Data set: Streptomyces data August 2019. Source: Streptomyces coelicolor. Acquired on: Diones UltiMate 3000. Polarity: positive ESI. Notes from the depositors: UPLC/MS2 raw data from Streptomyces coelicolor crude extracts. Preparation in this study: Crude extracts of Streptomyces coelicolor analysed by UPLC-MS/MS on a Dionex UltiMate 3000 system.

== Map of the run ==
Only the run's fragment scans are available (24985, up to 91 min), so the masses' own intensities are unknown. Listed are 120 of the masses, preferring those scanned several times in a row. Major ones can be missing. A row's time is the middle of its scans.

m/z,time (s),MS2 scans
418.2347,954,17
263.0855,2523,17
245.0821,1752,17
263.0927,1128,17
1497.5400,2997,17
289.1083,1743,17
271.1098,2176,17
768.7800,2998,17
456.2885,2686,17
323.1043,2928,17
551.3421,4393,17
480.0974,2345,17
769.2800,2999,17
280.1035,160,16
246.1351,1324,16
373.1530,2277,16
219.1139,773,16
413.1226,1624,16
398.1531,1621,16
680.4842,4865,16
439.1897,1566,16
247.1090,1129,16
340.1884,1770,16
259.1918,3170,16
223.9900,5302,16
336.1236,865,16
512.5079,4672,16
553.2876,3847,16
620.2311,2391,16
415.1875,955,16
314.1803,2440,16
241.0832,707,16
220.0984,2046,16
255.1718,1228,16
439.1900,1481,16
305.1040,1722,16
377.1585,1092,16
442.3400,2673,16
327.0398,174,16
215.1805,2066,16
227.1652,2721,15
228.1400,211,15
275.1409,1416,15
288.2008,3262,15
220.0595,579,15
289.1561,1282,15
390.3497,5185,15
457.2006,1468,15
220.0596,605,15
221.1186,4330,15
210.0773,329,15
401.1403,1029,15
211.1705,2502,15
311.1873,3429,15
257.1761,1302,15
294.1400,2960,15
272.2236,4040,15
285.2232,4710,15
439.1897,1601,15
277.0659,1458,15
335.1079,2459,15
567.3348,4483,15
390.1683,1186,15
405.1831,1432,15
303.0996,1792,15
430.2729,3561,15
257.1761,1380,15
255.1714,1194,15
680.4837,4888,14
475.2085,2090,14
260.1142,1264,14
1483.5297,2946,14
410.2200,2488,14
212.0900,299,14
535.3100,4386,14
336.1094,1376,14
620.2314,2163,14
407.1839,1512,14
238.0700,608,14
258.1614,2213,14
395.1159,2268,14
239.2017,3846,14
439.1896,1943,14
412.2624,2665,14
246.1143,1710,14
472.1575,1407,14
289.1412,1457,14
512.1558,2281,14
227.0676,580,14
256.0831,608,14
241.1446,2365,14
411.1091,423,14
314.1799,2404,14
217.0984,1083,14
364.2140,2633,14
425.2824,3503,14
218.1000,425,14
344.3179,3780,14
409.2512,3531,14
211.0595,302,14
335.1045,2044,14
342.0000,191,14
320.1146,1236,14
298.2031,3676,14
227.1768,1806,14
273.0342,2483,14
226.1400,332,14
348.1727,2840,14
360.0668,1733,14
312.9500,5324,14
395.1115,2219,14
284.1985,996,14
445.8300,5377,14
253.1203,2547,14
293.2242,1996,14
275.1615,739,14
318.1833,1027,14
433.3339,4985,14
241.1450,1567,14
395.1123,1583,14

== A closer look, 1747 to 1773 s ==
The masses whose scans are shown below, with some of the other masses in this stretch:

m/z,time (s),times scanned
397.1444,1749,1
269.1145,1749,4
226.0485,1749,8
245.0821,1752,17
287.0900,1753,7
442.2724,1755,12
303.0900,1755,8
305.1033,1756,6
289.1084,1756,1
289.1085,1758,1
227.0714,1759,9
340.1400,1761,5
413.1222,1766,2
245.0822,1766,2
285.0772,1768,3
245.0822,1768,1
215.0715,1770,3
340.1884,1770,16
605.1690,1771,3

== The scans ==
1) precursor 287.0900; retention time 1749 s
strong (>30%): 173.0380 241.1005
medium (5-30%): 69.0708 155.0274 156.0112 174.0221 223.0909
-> Low-mass fragments fit 69.0708 C5H9+. Tentative formulas, best first: C12H19N2O2S2+, score 0.31.

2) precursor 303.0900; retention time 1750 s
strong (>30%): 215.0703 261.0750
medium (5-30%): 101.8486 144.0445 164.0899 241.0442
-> C16H15O6+; most likely C16H14O6 as [M+H]+. No structure assigned. This scan alone may not settle the call. Estimated probability 0.89.
Annotated peaks:
  215.0703 C13H11O3+
  261.0750 C14H13O5+

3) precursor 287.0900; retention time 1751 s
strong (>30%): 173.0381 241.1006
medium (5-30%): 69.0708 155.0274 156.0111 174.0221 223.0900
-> Low-mass fragments fit 69.0708 C5H9+. Tentative formulas, best first: C12H19N2O2S2+, score 0.30.

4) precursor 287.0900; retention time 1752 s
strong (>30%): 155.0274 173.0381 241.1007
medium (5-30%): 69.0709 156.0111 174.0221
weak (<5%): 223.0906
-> Low-mass fragments fit 69.0709 C5H9+. Tentative formulas, best first: C12H19N2O2S2+, score 0.33.

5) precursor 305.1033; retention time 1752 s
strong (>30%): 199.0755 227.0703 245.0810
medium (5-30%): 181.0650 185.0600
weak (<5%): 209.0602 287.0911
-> C16H17O6+; most likely C16H16O6 as [M+H]+. No structure assigned. Estimated probability 0.86.
Annotated peaks:
  181.0650 C13H9O+
  185.0600 C12H9O2+
  199.0755 C13H11O2+
  209.0602 C14H9O2+
  227.0703 C14H11O3+
  245.0810 C14H13O4+
  287.0911 C16H15O5+
Candidates for C16H16O6 [M+H]+, with the chance of each:
  CC1(O)OC(CC(=O)O)CC2=Cc3cccc(O)c3C(=O)C21 (10%)
  something else (90%)

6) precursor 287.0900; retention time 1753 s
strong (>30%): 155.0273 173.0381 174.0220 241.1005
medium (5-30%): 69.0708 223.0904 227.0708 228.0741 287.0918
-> Low-mass fragments fit 69.0708 C5H9+. Tentative formulas, best first: C12H19N2O2S2+, score 0.34.

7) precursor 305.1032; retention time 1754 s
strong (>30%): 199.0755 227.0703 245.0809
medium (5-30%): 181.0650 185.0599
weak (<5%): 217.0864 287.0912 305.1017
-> C16H17O6+; most likely C16H16O6 as [M+H]+. No structure assigned. Estimated probability 0.86.
Annotated peaks:
  181.0650 C13H9O+
  185.0599 C12H9O2+
  199.0755 C13H11O2+
  217.0864 C13H13O3+
  227.0703 C14H11O3+
  245.0809 C14H13O4+
  287.0912 C16H15O5+
  305.1017 precursor
Candidates for C16H16O6 [M+H]+, with the chance of each:
  CC1(O)OC(CC(=O)O)CC2=Cc3cccc(O)c3C(=O)C21 (10%)
  something else (90%)

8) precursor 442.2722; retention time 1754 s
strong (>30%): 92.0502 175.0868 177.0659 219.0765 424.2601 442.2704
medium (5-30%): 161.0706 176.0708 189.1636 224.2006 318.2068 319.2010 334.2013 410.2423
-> Best ion formula, uncertain: C25H36N3O4+. Estimated probability 0.81.
Annotated peaks:
  92.0502 C6H6N+
  161.0706 C9H9N2O+
  175.0868 C10H11N2O+
  176.0708 C10H10NO2+
  177.0659 C9H9N2O2+
  189.1636 C14H21+
  219.0765 C11H11N2O3+
  224.2006 C14H26NO+
  318.2068 C19H28NO3+
  319.2010 C18H27N2O3+
  334.2013 C19H28NO4+
  424.2601 C25H34N3O3+
  442.2704 precursor

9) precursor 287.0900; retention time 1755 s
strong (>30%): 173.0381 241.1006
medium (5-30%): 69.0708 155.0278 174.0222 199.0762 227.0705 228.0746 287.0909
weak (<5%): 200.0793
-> Low-mass fragments fit 69.0708 C5H9+. Tentative formulas, best first: C12H19N2O2S2+, score 0.30.

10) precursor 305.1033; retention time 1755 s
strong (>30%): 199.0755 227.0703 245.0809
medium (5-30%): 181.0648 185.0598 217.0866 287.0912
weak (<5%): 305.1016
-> C16H17O6+; most likely C16H16O6 as [M+H]+. No structure assigned. Estimated probability 0.86.
Annotated peaks:
  181.0648 C13H9O+
  185.0598 C12H9O2+
  199.0755 C13H11O2+
  217.0866 C13H13O3+
  227.0703 C14H11O3+
  245.0809 C14H13O4+
  287.0912 C16H15O5+
  305.1016 precursor
Candidates for C16H16O6 [M+H]+, with the chance of each:
  CC1(O)OC(CC(=O)O)CC2=Cc3cccc(O)c3C(=O)C21 (10%)
  something else (90%)

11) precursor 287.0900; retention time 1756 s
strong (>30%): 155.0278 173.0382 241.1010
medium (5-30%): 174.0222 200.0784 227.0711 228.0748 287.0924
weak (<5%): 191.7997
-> Tentative formulas, best first: C12H19N2O2S2+, score 0.15.

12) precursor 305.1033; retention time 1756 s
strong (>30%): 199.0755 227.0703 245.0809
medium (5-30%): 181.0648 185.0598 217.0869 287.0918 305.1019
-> C16H17O6+; most likely C16H16O6 as [M+H]+. No structure assigned. Estimated probability 0.86.
Annotated peaks:
  181.0648 C13H9O+
  185.0598 C12H9O2+
  199.0755 C13H11O2+
  217.0869 C13H13O3+
  227.0703 C14H11O3+
  245.0809 C14H13O4+
  287.0918 C16H15O5+
  305.1019 precursor
Candidates for C16H16O6 [M+H]+, with the chance of each:
  CC1(O)OC(CC(=O)O)CC2=Cc3cccc(O)c3C(=O)C21 (10%)
  something else (90%)

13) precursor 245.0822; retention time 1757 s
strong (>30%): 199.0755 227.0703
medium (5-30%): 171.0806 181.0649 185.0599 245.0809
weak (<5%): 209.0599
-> Ion formula C14H13O4+; adduct and structure open. Estimated probability 1.00.
Annotated peaks:
  171.0806 C12H11O+
  181.0649 C13H9O+
  185.0599 C12H9O2+
  199.0755 C13H11O2+
  209.0599 C14H9O2+
  227.0703 C14H11O3+
  245.0809 precursor

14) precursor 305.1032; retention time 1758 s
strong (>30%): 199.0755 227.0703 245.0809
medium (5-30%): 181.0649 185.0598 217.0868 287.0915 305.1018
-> C16H17O6+; most likely C16H16O6 as [M+H]+. No structure assigned. Estimated probability 0.86.
Annotated peaks:
  181.0649 C13H9O+
  185.0598 C12H9O2+
  199.0755 C13H11O2+
  217.0868 C13H13O3+
  227.0703 C14H11O3+
  245.0809 C14H13O4+
  287.0915 C16H15O5+
  305.1018 precursor
Candidates for C16H16O6 [M+H]+, with the chance of each:
  CC1(O)OC(CC(=O)O)CC2=Cc3cccc(O)c3C(=O)C21 (10%)
  something else (90%)

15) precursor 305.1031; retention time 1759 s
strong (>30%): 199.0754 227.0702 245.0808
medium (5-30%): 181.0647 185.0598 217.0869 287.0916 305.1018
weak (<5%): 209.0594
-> C16H17O6+; most likely C16H16O6 as [M+H]+. No structure assigned. Estimated probability 0.86.
Annotated peaks:
  181.0647 C13H9O+
  185.0598 C12H9O2+
  199.0754 C13H11O2+
  209.0594 C14H9O2+
  217.0869 C13H13O3+
  227.0702 C14H11O3+
  245.0808 C14H13O4+
  287.0916 C16H15O5+
  305.1018 precursor
Candidates for C16H16O6 [M+H]+, with the chance of each:
  CC1(O)OC(CC(=O)O)CC2=Cc3cccc(O)c3C(=O)C21 (10%)
  something else (90%)

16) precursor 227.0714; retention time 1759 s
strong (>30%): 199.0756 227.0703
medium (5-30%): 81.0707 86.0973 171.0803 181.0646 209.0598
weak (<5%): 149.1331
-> Mass differences fit CO to 199.0756, CH2O2 to 181.0646. Low-mass fragments fit 86.0973 C5H12N+.

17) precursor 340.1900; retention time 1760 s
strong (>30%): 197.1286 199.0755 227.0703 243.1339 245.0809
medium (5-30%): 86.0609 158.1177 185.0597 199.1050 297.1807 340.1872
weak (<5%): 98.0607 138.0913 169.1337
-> C16H26N3O5+; most likely C16H25N3O5 as [M+H]+. No structure assigned. Estimated probability 0.77.
Annotated peaks:
  86.0609 C4H8NO+
  98.0607 C5H8NO+
  138.0913 C8H12NO+
  158.1177 C8H16NO2+
  169.1337 C9H17N2O+
  185.0597 C12H9O2+
  197.1286 C10H17N2O2+
  199.0755 C13H11O2+
  243.1339 C11H19N2O4+
  297.1807 C15H25N2O4+
  340.1872 precursor

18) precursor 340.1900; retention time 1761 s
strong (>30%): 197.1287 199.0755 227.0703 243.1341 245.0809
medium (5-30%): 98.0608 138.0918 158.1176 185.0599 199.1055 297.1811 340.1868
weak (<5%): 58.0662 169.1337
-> C16H26N3O5+; most likely C16H25N3O5 as [M+H]+. No structure assigned. Estimated probability 0.77.
Annotated peaks:
  58.0662 C3H8N+
  98.0608 C5H8NO+
  138.0918 C8H12NO+
  158.1176 C8H16NO2+
  169.1337 C9H17N2O+
  185.0599 C12H9O2+
  197.1287 C10H17N2O2+
  199.0755 C13H11O2+
  243.1341 C11H19N2O4+
  297.1811 C15H25N2O4+
  340.1868 precursor

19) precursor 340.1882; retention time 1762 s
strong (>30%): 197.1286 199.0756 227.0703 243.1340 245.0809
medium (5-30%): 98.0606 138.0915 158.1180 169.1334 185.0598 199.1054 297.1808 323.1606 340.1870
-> C16H26N3O5+; most likely C16H25N3O5 as [M+H]+. No structure assigned. Estimated probability 0.77.
Annotated peaks:
  98.0606 C5H8NO+
  138.0915 C8H12NO+
  158.1180 C8H16NO2+
  169.1334 C9H17N2O+
  185.0598 C12H9O2+
  197.1286 C10H17N2O2+
  199.0756 C13H11O2+
  243.1340 C11H19N2O4+
  297.1808 C15H25N2O4+
  323.1606 C16H23N2O5+
  340.1870 precursor

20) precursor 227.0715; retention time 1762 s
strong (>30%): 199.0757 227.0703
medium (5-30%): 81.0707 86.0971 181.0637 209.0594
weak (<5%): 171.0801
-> Mass differences fit H2O to 209.0594, CO to 199.0757. Low-mass fragments fit 86.0971 C5H12N+. Often a marker: 86.0971 (leucine or isoleucine immonium); isomers are possible.

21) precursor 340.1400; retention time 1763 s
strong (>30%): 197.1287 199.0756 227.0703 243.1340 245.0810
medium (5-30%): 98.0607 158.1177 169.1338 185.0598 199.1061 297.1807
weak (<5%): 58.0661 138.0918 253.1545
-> C16H22NO7+; most likely C16H18O7 as [M+NH4]+. No structure assigned. Estimated probability 0.93.
Annotated peaks:
  158.1177 C8H16NO2+
  185.0598 C12H9O2+
  199.0756 C13H11O2+
  227.0703 C14H11O3+
  245.0810 C14H13O4+

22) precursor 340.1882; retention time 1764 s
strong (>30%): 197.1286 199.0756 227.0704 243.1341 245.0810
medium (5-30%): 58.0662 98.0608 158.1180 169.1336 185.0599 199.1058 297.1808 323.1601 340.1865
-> Ion formula C16H26N3O5+; adduct and structure open. Estimated probability 0.95.
Annotated peaks:
  58.0662 C3H8N+
  98.0608 C5H8NO+
  158.1180 C8H16NO2+
  169.1336 C9H17N2O+
  185.0599 C12H9O2+
  197.1286 C10H17N2O2+
  199.0756 C13H11O2+
  243.1341 C11H19N2O4+
  297.1808 C15H25N2O4+
  323.1601 C16H23N2O5+
  340.1865 precursor

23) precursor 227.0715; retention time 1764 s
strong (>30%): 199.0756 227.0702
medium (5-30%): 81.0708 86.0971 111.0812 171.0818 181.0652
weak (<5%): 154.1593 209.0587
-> Mass differences fit CO to 199.0756, CH2O2 to 181.0652. Low-mass fragments fit 86.0971 C5H12N+. Often a marker: 86.0971 (leucine or isoleucine immonium); isomers are possible.

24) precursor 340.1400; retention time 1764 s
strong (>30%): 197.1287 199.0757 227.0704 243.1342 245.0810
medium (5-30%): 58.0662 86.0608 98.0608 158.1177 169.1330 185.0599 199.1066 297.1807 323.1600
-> C16H22NO7+; most likely C16H18O7 as [M+NH4]+. No structure assigned. Estimated probability 0.93.
Annotated peaks:
  158.1177 C8H16NO2+
  185.0599 C12H9O2+
  199.0757 C13H11O2+
  227.0704 C14H11O3+
  245.0810 C14H13O4+

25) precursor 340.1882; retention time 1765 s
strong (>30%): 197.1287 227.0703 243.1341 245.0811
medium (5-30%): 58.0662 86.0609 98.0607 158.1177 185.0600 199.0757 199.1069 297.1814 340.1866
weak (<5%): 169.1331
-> C16H26N3O5+; most likely C16H25N3O5 as [M+H]+. No structure assigned. Estimated probability 0.77.
Annotated peaks:
  58.0662 C3H8N+
  86.0609 C4H8NO+
  98.0607 C5H8NO+
  158.1177 C8H16NO2+
  169.1331 C9H17N2O+
  185.0600 C12H9O2+
  197.1287 C10H17N2O2+
  199.0757 C13H11O2+
  243.1341 C11H19N2O4+
  297.1814 C15H25N2O4+
  340.1866 precursor

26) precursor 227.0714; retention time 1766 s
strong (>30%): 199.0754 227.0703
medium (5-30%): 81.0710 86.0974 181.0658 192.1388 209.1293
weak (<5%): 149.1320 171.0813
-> Mass differences fit CO to 199.0754. Low-mass fragments fit 86.0974 C5H12N+. Often a marker: 86.0974 (leucine or isoleucine immonium); isomers are possible.

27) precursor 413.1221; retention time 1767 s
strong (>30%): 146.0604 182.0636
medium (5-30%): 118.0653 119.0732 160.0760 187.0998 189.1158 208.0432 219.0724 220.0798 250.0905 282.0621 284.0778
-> Best ion formula, uncertain: C18H25N2O5S2+. Estimated probability 0.65.
Annotated peaks:
  118.0653 C8H8N+
  146.0604 C9H8NO+
  160.0760 C10H10NO+
  182.0636 C9H12NOS+
  187.0998 C12H13NO+•
  208.0432 C10H10NO2S+
  220.0798 C12H14NOS+
  250.0905 C13H16NO2S+
  282.0621 C13H16NO2S2+
  284.0778 C13H18NO2S2+

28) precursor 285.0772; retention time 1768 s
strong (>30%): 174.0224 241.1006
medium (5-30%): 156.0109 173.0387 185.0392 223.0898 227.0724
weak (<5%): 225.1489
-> Ion formula C16H13O5+; adduct and structure open. This scan alone may not settle the call. Much of the strong signal is not assigned to this ion.

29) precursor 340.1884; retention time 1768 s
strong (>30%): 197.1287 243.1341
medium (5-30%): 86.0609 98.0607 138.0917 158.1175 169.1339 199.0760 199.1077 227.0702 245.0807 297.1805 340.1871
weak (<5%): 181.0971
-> C16H26N3O5+; most likely C16H25N3O5 as [M+H]+. No structure assigned. Estimated probability 0.77.
Annotated peaks:
  86.0609 C4H8NO+
  98.0607 C5H8NO+
  138.0917 C8H12NO+
  158.1175 C8H16NO2+
  169.1339 C9H17N2O+
  181.0971 C9H13N2O2+
  197.1287 C10H17N2O2+
  199.0760 C13H11O2+
  199.1077 C9H15N2O3+
  243.1341 C11H19N2O4+
  297.1805 C15H25N2O4+
  340.1871 precursor

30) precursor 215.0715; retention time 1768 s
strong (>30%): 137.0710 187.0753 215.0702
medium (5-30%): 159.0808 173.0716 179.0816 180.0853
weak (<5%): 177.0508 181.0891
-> Best ion formula, uncertain: C13H11O3+. Estimated probability 0.72.
Annotated peaks:
  159.0808 C11H11O+
  187.0753 C12H11O2+
  215.0702 precursor

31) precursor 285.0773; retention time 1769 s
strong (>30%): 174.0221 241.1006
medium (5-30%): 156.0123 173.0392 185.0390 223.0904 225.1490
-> Ion formula C16H13O5+; adduct and structure open. This scan alone may not settle the call. Much of the strong signal is not assigned to this ion.

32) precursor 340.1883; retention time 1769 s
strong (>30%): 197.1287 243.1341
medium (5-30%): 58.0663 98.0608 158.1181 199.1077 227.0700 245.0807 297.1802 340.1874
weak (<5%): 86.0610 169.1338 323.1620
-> C16H26N3O5+; most likely C16H25N3O5 as [M+H]+. No structure assigned. Estimated probability 0.76.
Annotated peaks:
  58.0663 C3H8N+
  86.0610 C4H8NO+
  98.0608 C5H8NO+
  158.1181 C8H16NO2+
  169.1338 C9H17N2O+
  197.1287 C10H17N2O2+
  199.1077 C9H15N2O3+
  243.1341 C11H19N2O4+
  297.1802 C15H25N2O4+
  323.1620 C16H23N2O5+
  340.1874 precursor

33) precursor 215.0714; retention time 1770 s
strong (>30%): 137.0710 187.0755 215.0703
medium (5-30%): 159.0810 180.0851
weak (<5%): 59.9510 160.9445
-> Best ion formula, uncertain: C13H11O3+. Estimated probability 0.72.
Annotated peaks:
  159.0810 C11H11O+
  187.0755 C12H11O2+
  215.0703 precursor

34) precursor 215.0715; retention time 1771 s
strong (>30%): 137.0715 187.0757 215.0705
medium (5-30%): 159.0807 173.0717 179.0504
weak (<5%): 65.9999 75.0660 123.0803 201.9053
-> Best ion formula, uncertain: C13H11O3+. Estimated probability 0.72.
Annotated peaks:
  159.0807 C11H11O+
  179.0504 C13H7O+
  187.0757 C12H11O2+
  215.0705 precursor

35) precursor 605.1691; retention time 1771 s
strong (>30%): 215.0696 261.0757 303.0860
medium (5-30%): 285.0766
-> Best ion formula, uncertain: C32H29O12+. Estimated probability 0.86.
Annotated peaks:
  215.0696 C13H11O3+
  261.0757 C14H13O5+
  285.0766 C16H13O5+
  303.0860 C16H15O6+

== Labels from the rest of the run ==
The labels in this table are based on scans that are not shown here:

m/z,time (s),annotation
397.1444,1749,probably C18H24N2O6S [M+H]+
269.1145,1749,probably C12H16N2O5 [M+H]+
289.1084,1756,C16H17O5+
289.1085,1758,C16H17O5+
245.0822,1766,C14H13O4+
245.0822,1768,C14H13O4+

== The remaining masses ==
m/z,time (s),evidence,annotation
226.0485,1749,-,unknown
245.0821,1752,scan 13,C14H13O4+
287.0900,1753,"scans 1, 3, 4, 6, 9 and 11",unknown
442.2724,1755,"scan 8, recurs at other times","tentatively C25H36N3O4+ (perhaps background, or a peak's tail)"
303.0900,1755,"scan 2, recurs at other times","probably C16H14O6 [M+H]+ (perhaps background, or a peak's tail)"
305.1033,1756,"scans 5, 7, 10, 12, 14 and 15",probably C16H16O6 [M+H]+
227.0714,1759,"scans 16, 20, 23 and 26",unknown
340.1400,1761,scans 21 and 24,probably C16H18O7 [M+NH4]+
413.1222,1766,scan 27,tentatively C18H25N2O5S2+
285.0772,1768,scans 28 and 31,probably C16H13O5+ (the spectrum may be mixed)
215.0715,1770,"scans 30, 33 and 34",tentatively C13H11O3+
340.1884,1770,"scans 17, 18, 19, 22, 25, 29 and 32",probably C16H25N3O5 [M+H]+
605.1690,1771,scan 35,tentatively C32H29O12+